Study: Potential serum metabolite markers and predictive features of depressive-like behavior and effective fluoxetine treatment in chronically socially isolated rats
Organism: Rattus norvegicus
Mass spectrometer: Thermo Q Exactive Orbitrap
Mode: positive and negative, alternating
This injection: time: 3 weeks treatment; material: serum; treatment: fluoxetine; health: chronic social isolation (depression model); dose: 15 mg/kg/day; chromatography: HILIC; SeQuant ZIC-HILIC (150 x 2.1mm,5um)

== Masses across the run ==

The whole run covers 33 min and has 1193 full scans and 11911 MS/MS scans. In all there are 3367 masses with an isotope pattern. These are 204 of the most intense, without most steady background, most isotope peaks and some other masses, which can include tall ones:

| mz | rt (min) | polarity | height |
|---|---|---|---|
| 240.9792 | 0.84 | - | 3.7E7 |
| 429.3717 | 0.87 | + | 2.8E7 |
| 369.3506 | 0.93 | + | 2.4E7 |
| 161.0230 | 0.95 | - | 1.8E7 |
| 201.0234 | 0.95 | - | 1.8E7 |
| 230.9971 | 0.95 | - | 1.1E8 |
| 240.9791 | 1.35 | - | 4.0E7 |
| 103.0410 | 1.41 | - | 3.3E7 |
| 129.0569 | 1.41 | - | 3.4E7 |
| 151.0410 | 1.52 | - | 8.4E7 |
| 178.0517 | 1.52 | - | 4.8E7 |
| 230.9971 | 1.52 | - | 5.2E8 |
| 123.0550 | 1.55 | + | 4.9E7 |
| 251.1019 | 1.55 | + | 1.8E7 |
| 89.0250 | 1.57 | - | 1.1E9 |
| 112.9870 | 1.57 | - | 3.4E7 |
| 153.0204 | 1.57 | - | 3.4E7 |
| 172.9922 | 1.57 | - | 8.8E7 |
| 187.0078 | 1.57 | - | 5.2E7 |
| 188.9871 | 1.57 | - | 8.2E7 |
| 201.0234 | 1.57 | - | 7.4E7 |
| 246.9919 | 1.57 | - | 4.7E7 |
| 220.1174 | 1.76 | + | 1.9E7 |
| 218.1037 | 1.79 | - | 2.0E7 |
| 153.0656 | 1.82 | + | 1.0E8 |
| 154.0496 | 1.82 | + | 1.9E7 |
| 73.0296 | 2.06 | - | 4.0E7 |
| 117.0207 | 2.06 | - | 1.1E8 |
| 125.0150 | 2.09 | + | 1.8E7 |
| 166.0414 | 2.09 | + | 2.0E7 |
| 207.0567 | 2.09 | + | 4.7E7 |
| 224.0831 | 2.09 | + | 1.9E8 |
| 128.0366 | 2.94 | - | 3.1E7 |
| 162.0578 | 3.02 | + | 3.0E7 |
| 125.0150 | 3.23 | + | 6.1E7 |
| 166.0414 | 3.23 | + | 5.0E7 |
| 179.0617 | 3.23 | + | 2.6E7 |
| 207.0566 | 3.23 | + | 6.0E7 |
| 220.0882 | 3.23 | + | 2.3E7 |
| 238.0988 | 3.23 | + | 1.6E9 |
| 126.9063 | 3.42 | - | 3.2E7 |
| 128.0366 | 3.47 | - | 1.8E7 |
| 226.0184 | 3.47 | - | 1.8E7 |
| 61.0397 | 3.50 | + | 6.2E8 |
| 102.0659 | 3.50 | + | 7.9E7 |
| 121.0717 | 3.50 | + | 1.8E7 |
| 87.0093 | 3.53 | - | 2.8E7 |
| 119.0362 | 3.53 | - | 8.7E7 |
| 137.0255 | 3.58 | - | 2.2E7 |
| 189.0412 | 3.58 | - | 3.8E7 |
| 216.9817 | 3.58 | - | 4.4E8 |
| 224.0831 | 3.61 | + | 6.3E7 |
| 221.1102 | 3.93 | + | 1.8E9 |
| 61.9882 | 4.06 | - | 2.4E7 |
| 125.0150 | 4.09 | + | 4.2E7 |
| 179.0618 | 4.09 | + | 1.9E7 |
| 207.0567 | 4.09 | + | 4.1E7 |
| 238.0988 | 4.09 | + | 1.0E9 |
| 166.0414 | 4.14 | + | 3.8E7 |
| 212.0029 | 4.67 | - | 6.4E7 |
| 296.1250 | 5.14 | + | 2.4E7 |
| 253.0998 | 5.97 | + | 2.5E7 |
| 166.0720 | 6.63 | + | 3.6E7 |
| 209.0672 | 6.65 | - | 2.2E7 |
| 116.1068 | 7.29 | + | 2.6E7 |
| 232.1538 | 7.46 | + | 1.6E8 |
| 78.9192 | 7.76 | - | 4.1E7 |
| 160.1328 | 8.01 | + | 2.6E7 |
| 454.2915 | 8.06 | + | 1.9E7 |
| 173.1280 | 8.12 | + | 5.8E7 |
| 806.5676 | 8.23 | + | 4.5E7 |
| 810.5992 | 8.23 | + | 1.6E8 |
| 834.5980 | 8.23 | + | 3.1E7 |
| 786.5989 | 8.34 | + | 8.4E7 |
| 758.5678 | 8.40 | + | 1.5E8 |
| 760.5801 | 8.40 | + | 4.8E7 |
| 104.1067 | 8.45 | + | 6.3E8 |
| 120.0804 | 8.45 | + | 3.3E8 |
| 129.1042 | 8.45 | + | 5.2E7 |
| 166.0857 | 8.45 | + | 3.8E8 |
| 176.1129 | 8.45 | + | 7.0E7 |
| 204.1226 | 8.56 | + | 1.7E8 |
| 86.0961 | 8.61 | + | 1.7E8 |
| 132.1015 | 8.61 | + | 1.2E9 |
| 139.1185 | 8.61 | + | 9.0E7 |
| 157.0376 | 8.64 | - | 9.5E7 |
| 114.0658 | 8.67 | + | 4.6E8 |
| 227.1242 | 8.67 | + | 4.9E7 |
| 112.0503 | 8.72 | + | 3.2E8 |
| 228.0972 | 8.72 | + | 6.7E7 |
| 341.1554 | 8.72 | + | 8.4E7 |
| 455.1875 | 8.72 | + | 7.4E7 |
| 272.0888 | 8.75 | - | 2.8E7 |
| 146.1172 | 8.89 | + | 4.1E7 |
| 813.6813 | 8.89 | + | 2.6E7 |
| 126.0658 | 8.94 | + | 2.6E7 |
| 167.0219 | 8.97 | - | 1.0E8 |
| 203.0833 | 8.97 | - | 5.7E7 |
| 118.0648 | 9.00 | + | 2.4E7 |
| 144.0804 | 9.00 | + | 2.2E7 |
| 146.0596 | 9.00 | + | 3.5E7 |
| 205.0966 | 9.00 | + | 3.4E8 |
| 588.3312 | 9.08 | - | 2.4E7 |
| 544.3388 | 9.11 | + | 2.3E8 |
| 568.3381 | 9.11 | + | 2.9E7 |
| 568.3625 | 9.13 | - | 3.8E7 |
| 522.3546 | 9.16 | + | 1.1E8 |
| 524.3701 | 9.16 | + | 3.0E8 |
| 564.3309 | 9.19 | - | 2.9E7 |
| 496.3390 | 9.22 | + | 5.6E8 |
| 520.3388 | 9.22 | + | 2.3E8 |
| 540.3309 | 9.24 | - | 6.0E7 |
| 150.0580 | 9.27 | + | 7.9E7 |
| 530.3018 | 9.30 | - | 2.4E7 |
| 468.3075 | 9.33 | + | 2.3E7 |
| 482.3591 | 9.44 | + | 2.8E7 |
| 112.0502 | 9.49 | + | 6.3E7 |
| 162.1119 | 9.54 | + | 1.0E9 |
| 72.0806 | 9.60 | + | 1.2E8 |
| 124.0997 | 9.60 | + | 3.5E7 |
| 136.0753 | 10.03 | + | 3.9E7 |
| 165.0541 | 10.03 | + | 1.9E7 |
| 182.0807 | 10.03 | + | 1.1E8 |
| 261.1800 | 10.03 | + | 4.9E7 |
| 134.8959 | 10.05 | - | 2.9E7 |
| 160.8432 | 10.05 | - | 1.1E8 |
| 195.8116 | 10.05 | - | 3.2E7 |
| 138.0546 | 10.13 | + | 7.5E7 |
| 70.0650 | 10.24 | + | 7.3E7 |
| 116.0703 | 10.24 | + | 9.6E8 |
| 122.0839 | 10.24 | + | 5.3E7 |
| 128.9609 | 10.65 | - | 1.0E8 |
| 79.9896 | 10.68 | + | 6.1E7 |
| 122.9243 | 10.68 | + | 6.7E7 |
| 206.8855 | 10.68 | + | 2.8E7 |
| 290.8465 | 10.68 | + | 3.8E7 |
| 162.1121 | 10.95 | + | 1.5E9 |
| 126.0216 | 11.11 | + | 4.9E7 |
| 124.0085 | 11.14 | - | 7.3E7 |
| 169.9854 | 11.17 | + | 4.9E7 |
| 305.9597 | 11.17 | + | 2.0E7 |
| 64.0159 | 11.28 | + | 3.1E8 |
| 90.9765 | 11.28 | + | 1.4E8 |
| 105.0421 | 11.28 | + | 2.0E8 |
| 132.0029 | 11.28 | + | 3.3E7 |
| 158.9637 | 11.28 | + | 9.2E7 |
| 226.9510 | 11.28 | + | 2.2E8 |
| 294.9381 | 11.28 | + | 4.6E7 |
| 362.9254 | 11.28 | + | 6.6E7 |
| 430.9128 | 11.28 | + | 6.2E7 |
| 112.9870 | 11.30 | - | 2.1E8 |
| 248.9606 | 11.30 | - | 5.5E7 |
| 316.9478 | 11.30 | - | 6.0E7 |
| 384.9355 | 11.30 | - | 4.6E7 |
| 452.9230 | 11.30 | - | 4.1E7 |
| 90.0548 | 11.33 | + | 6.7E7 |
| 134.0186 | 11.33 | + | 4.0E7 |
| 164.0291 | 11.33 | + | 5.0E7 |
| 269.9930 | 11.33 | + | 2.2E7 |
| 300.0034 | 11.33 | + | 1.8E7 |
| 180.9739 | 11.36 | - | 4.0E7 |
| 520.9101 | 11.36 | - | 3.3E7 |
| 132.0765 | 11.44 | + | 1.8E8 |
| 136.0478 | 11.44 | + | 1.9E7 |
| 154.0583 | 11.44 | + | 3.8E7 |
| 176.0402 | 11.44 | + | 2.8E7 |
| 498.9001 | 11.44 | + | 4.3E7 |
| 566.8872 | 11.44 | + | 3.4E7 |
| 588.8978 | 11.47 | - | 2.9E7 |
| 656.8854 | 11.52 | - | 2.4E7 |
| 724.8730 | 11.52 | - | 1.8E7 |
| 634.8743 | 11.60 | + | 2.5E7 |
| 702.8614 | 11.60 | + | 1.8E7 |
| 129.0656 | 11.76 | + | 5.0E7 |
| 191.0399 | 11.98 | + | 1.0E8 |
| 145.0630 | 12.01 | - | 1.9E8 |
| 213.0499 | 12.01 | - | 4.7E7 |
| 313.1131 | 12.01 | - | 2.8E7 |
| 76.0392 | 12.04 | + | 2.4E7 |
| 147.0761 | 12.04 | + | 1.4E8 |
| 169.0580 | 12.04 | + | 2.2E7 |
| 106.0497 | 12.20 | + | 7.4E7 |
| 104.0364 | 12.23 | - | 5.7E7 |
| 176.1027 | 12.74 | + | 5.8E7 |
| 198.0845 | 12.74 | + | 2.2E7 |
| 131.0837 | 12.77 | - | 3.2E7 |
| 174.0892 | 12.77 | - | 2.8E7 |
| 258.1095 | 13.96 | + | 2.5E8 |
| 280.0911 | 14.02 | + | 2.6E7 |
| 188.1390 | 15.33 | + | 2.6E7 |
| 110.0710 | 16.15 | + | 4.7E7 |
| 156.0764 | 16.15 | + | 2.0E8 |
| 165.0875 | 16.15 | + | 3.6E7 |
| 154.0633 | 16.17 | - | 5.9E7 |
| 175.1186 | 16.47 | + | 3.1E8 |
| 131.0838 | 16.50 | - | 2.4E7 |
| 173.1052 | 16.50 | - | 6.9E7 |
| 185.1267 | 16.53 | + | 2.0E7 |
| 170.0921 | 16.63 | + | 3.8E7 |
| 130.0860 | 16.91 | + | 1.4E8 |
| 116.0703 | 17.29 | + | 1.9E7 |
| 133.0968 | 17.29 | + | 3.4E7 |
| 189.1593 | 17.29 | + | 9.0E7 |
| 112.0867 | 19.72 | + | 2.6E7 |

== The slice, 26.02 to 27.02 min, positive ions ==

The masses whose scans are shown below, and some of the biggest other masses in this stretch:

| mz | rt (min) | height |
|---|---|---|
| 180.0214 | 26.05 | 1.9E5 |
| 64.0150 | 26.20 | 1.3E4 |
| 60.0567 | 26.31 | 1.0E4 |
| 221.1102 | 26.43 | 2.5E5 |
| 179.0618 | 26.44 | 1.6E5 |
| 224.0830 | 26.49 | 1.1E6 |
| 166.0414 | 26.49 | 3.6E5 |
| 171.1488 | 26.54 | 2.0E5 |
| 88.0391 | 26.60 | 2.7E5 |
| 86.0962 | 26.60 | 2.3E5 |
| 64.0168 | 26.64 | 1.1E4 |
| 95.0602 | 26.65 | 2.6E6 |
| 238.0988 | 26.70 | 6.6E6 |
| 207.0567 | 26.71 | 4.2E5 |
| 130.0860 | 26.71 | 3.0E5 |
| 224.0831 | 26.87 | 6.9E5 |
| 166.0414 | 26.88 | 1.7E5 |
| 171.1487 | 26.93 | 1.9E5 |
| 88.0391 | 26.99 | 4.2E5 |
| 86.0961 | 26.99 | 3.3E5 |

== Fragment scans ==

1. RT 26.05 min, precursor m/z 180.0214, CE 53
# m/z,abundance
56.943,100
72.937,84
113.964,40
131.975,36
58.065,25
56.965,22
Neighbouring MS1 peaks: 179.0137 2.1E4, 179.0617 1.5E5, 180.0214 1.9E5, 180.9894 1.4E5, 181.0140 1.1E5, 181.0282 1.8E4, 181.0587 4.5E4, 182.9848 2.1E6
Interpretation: Likely inorganic or metal-containing ion. (p = 0.80)

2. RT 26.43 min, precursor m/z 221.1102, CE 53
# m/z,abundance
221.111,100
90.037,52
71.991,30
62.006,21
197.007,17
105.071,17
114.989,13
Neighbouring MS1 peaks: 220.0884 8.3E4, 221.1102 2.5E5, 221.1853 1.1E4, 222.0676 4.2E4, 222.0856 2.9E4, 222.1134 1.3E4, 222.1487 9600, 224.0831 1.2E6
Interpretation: [M+H]+ of C12H16N2S: Xylazine, Cc1cccc(C)c1NC1=NCCCS1, or an isomer much like it. (p = 0.91). Likely class: Benzene and substituted derivatives.
Ranked candidates for C12H16N2S [M+H]+: 0.46 Xylazine, Cc1cccc(C)c1NC1=NCCCS1 | 0.54 not listed
Peaks: 221.111 precursor | 105.071 C8H9+ | 90.037 C3H8NS+ | 71.991 C2H2NS+ | 62.006 CH4NS+

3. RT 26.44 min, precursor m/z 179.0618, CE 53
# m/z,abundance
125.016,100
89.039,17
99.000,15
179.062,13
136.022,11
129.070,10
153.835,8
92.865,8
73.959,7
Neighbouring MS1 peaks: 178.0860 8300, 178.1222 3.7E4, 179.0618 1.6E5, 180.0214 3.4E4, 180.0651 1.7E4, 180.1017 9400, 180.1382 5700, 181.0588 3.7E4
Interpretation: Ion formula C11H12Cl+; adduct and structure open. (p = 0.99). Likely class: Benzene and substituted derivatives.
Ranked candidates for C11H13ClO [M+H-H2O]+: 0.03 1-(2-chlorophenyl)cyclopentan-1-ol, OC1(c2ccccc2Cl)CCCC1 | 0.03 (2-chlorophenyl)-cyclobutylmethanol, OC(c1ccccc1Cl)C1CCC1 | 0.03 1-[(2-chlorophenyl)methyl]cyclobutan-1-ol, OC1(Cc2ccccc2Cl)CCC1 | 0.03 (4-chlorophenyl)-cyclobutylmethanol, OC(c1ccc(Cl)cc1)C1CCC1 | 0.88 not listed
Peaks: 179.062 precursor | 129.070 C10H9+ | 125.016 C7H6Cl+ | 99.000 C5H4Cl+ | 89.039 C7H5+

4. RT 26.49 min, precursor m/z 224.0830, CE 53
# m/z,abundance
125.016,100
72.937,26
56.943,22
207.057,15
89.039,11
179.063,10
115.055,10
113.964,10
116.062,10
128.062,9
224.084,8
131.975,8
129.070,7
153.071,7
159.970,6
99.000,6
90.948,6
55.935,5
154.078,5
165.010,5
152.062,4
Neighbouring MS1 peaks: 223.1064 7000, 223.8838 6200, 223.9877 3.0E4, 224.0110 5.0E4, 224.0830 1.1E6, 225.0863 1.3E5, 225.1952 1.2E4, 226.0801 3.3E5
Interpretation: Ion formula C12H15ClNO+; adduct and structure open. (p = 1.00). Likely class: Benzene and substituted derivatives.
Peaks: 224.084 precursor | 207.057 C12H12ClO+ | 179.063 C11H12Cl+ | 165.010 C9H6ClO+ | 129.070 C10H9+ | 125.016 C7H6Cl+ | 115.055 C9H7+ | 99.000 C5H4Cl+ | 89.039 C7H5+

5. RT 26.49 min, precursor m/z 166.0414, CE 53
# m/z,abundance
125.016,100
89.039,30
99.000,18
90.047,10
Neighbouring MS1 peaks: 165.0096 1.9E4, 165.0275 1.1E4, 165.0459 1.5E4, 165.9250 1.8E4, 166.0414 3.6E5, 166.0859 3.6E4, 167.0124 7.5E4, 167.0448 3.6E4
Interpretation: Ion formula C9H9ClN+; adduct and structure open. (p = 0.99). Likely class: Benzene and substituted derivatives.
Peaks: 125.016 C7H6Cl+ | 99.000 C5H4Cl+ | 89.039 C7H5+

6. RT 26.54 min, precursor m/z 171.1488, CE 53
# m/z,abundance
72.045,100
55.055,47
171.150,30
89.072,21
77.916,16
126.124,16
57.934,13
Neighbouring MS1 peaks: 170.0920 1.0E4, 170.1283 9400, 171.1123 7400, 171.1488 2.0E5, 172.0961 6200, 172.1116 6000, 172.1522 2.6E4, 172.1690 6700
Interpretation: Likely formula C9H18N2O ([M+H]+, ion C9H19N2O+). (p = 0.96).
Ranked candidates for C9H18N2O [M+H]+: 0.32 3-Cyclohexyl-1,1-dimethylurea, CN(C)C(=O)NC1CCCCC1 | 0.05 N,N,4,4,6-pentamethyl-5,6-dihydro-1,3-oxazin-2-amine, CC1CC(C)(C)N=C(N(C)C)O1 | 0.63 not listed
Peaks: 171.150 precursor | 89.072 C3H9N2O+ | 72.045 C3H6NO+ | 55.055 C4H7+

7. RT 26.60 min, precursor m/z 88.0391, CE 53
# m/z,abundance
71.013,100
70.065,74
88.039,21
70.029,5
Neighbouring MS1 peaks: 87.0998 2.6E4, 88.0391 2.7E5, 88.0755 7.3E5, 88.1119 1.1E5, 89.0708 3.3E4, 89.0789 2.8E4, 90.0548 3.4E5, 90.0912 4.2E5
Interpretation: Ion formula C3H6NO2+; adduct and structure open. (p = 0.99).
Peaks: 88.039 precursor | 71.013 C3H3O2+ | 70.029 C3H4NO+

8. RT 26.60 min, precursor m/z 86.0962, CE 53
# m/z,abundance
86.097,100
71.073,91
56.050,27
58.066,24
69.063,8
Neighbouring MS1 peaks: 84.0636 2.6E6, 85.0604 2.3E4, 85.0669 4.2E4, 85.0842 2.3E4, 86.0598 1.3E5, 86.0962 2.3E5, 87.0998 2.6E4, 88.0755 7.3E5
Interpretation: Ion formula C5H12N+; adduct and structure open. (p = 1.00). Likely class: Organonitrogen compounds.
Peaks: 86.097 precursor | 58.066 C3H8N+ | 56.050 C3H6N+

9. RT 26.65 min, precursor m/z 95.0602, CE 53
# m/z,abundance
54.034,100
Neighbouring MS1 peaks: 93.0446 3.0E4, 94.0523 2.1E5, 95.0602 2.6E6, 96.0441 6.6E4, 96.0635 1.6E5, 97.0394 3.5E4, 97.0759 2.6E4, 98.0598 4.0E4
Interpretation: Ion formula C5H7N2+; adduct and structure open. (p = 1.00).
Peaks: 54.034 C3H4N+

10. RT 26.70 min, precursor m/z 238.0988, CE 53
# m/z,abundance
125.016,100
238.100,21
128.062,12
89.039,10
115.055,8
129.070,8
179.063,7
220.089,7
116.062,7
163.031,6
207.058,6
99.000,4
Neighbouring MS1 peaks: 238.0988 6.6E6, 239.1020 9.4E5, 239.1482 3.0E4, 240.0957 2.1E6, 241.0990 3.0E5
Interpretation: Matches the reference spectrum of Ketamine. Formula C13H16ClNO, ion [M+H]+, structure CNC1(c2ccccc2Cl)CCCCC1=O. Class: Benzenoids > Benzene and substituted derivatives.
Peaks: 238.100 precursor | 163.031 C10H8Cl+ | 129.070 C10H9+ | 128.062 C10H8+• | 125.016 C7H6Cl+ chlorobenzyl | 115.055 C9H7+ | 99.000 C5H4Cl+ | 89.039 C7H5+

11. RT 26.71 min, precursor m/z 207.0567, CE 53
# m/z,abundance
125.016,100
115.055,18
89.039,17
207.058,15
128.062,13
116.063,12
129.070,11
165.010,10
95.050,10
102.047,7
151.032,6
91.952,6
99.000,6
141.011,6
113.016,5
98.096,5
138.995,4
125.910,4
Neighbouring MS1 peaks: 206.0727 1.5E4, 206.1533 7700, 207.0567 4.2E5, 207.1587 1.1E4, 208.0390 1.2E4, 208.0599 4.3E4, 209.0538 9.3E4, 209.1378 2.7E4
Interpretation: Ion formula C12H12ClO+; adduct and structure open. (p = 0.99).
Ranked candidates for C12H13ClO2 [M+H-H2O]+: 0.15 2-(2-chlorophenyl)-2-hydroxycyclohexan-1-one, O=C1CCCCC1(O)c1ccccc1Cl | 0.85 not listed
Peaks: 207.058 precursor | 165.010 C9H6ClO+ | 151.032 C9H8Cl+ | 141.011 C7H6ClO+ | 138.995 C7H4ClO+ | 129.070 C10H9+ | 128.062 C10H8+• | 125.016 C7H6Cl+ | 116.063 C9H8+• | 115.055 C9H7+ | 113.016 C6H6Cl+ | 99.000 C5H4Cl+ | 95.050 C6H7O+ | 89.039 C7H5+

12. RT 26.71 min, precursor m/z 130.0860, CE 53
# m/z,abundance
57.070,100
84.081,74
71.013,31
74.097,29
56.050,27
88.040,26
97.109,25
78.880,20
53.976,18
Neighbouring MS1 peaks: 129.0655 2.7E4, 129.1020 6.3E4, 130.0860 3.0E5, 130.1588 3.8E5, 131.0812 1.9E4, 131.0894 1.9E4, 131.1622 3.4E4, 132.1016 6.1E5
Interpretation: Likely formula C6H11NO2 ([M+H]+, ion C6H12NO2+). (p = 0.94). Likely class: Carboxylic acids and derivatives.
Ranked candidates for C6H11NO2 [M+H]+: 0.16 Pipecolic acid, O=C(O)C1CCCCN1 | 0.04 2-iminohexanoic acid, CCCCC(=N)C(=O)O | 0.80 not listed
Peaks: 88.040 C3H6NO2+ | 84.081 C5H10N+ | 74.097 C4H12N+ | 71.013 C3H3O2+ | 57.070 C4H9+ | 56.050 C3H6N+

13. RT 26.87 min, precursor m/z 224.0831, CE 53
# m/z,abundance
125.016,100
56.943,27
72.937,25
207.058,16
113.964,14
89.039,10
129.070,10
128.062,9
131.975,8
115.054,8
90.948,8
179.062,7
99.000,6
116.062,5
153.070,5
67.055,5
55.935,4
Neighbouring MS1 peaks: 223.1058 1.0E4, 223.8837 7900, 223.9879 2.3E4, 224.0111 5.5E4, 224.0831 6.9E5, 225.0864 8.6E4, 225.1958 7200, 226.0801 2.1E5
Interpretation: Ion formula C12H15ClNO+; adduct and structure open. (p = 1.00). Likely class: Benzene and substituted derivatives.
Peaks: 207.058 C12H12ClO+ | 179.062 C11H12Cl+ | 129.070 C10H9+ | 125.016 C7H6Cl+ | 115.054 C9H7+ | 99.000 C5H4Cl+ | 89.039 C7H5+ | 67.055 C5H7+

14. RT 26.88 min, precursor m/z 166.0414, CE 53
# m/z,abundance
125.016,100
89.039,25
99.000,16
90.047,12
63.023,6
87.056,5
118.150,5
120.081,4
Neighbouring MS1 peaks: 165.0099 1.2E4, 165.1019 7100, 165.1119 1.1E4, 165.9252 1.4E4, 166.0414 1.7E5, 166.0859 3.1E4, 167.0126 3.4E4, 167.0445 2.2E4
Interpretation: Ion formula C9H9ClN+; adduct and structure open. (p = 0.99). Likely class: Benzene and substituted derivatives.
Peaks: 125.016 C7H6Cl+ | 99.000 C5H4Cl+ | 90.047 C7H6+• | 89.039 C7H5+ | 63.023 C5H3+

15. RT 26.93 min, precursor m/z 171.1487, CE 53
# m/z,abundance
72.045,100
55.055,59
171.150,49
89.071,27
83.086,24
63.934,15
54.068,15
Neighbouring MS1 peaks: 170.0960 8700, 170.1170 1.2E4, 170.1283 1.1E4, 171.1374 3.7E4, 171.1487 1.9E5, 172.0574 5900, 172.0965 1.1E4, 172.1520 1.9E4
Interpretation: Likely formula C9H18N2O ([M+H]+, ion C9H19N2O+). (p = 0.96).
Ranked candidates for C9H18N2O [M+H]+: 0.35 3-Cyclohexyl-1,1-dimethylurea, CN(C)C(=O)NC1CCCCC1 | 0.65 not listed
Peaks: 171.150 precursor | 89.071 C3H9N2O+ | 83.086 C6H11+ | 72.045 C3H6NO+ | 55.055 C4H7+

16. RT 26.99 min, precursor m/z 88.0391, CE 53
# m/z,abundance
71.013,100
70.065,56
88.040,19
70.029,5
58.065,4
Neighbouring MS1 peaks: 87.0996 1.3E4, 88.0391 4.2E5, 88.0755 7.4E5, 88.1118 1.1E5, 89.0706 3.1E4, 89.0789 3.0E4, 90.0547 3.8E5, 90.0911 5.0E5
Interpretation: Ion formula C3H6NO2+; adduct and structure open. (p = 1.00).
Peaks: 88.040 precursor | 71.013 C3H3O2+ | 70.029 C3H4NO+

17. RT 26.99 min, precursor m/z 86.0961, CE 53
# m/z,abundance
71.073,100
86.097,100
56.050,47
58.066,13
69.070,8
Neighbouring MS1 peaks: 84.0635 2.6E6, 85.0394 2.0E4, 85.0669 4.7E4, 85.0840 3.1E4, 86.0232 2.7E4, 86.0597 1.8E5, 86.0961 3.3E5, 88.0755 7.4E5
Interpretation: Ion formula C5H12N+; adduct and structure open. (p = 1.00). Likely class: Organonitrogen compounds.
Peaks: 86.097 precursor | 69.070 C5H9+ | 58.066 C3H8N+ | 56.050 C3H6N+

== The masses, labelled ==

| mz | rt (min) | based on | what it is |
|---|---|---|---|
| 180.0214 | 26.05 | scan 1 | probably an inorganic or metal-containing ion |
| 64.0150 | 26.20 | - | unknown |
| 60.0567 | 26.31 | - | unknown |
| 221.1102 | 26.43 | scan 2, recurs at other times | Xylazine or an isomer, C12H16N2S [M+H]+ (perhaps background, or a peak's tail) |
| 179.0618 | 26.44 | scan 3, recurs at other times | C11H12Cl+ (perhaps background, or a peak's tail) |
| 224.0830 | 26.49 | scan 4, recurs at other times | C12H15ClNO+ (perhaps background, or a peak's tail) |
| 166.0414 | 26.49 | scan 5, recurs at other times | C9H9ClN+ (perhaps background, or a peak's tail) |
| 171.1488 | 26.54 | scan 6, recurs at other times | probably C9H18N2O [M+H]+ (perhaps background, or a peak's tail) |
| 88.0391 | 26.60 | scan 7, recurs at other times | C3H6NO2+ (perhaps background, or a peak's tail) |
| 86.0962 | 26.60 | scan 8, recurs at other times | C5H12N+ (perhaps background, or a peak's tail) |
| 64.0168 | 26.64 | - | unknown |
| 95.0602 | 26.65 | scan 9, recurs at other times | C5H7N2+ (perhaps background, or a peak's tail) |
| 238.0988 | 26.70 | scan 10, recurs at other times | putatively Ketamine, C13H16ClNO [M+H]+ (perhaps background, or a peak's tail) |
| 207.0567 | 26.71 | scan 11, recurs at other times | C12H12ClO+ (perhaps background, or a peak's tail) |
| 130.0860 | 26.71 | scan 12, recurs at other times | probably C6H11NO2 [M+H]+ (perhaps background, or a peak's tail) |
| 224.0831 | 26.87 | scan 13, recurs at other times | C12H15ClNO+ (perhaps background, or a peak's tail) |
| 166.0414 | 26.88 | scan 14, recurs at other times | C9H9ClN+ (perhaps background, or a peak's tail) |
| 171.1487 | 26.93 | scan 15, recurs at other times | probably C9H18N2O [M+H]+ (perhaps background, or a peak's tail) |
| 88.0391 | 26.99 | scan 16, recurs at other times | C3H6NO2+ (perhaps background, or a peak's tail) |
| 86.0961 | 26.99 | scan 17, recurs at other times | C5H12N+ (perhaps background, or a peak's tail) |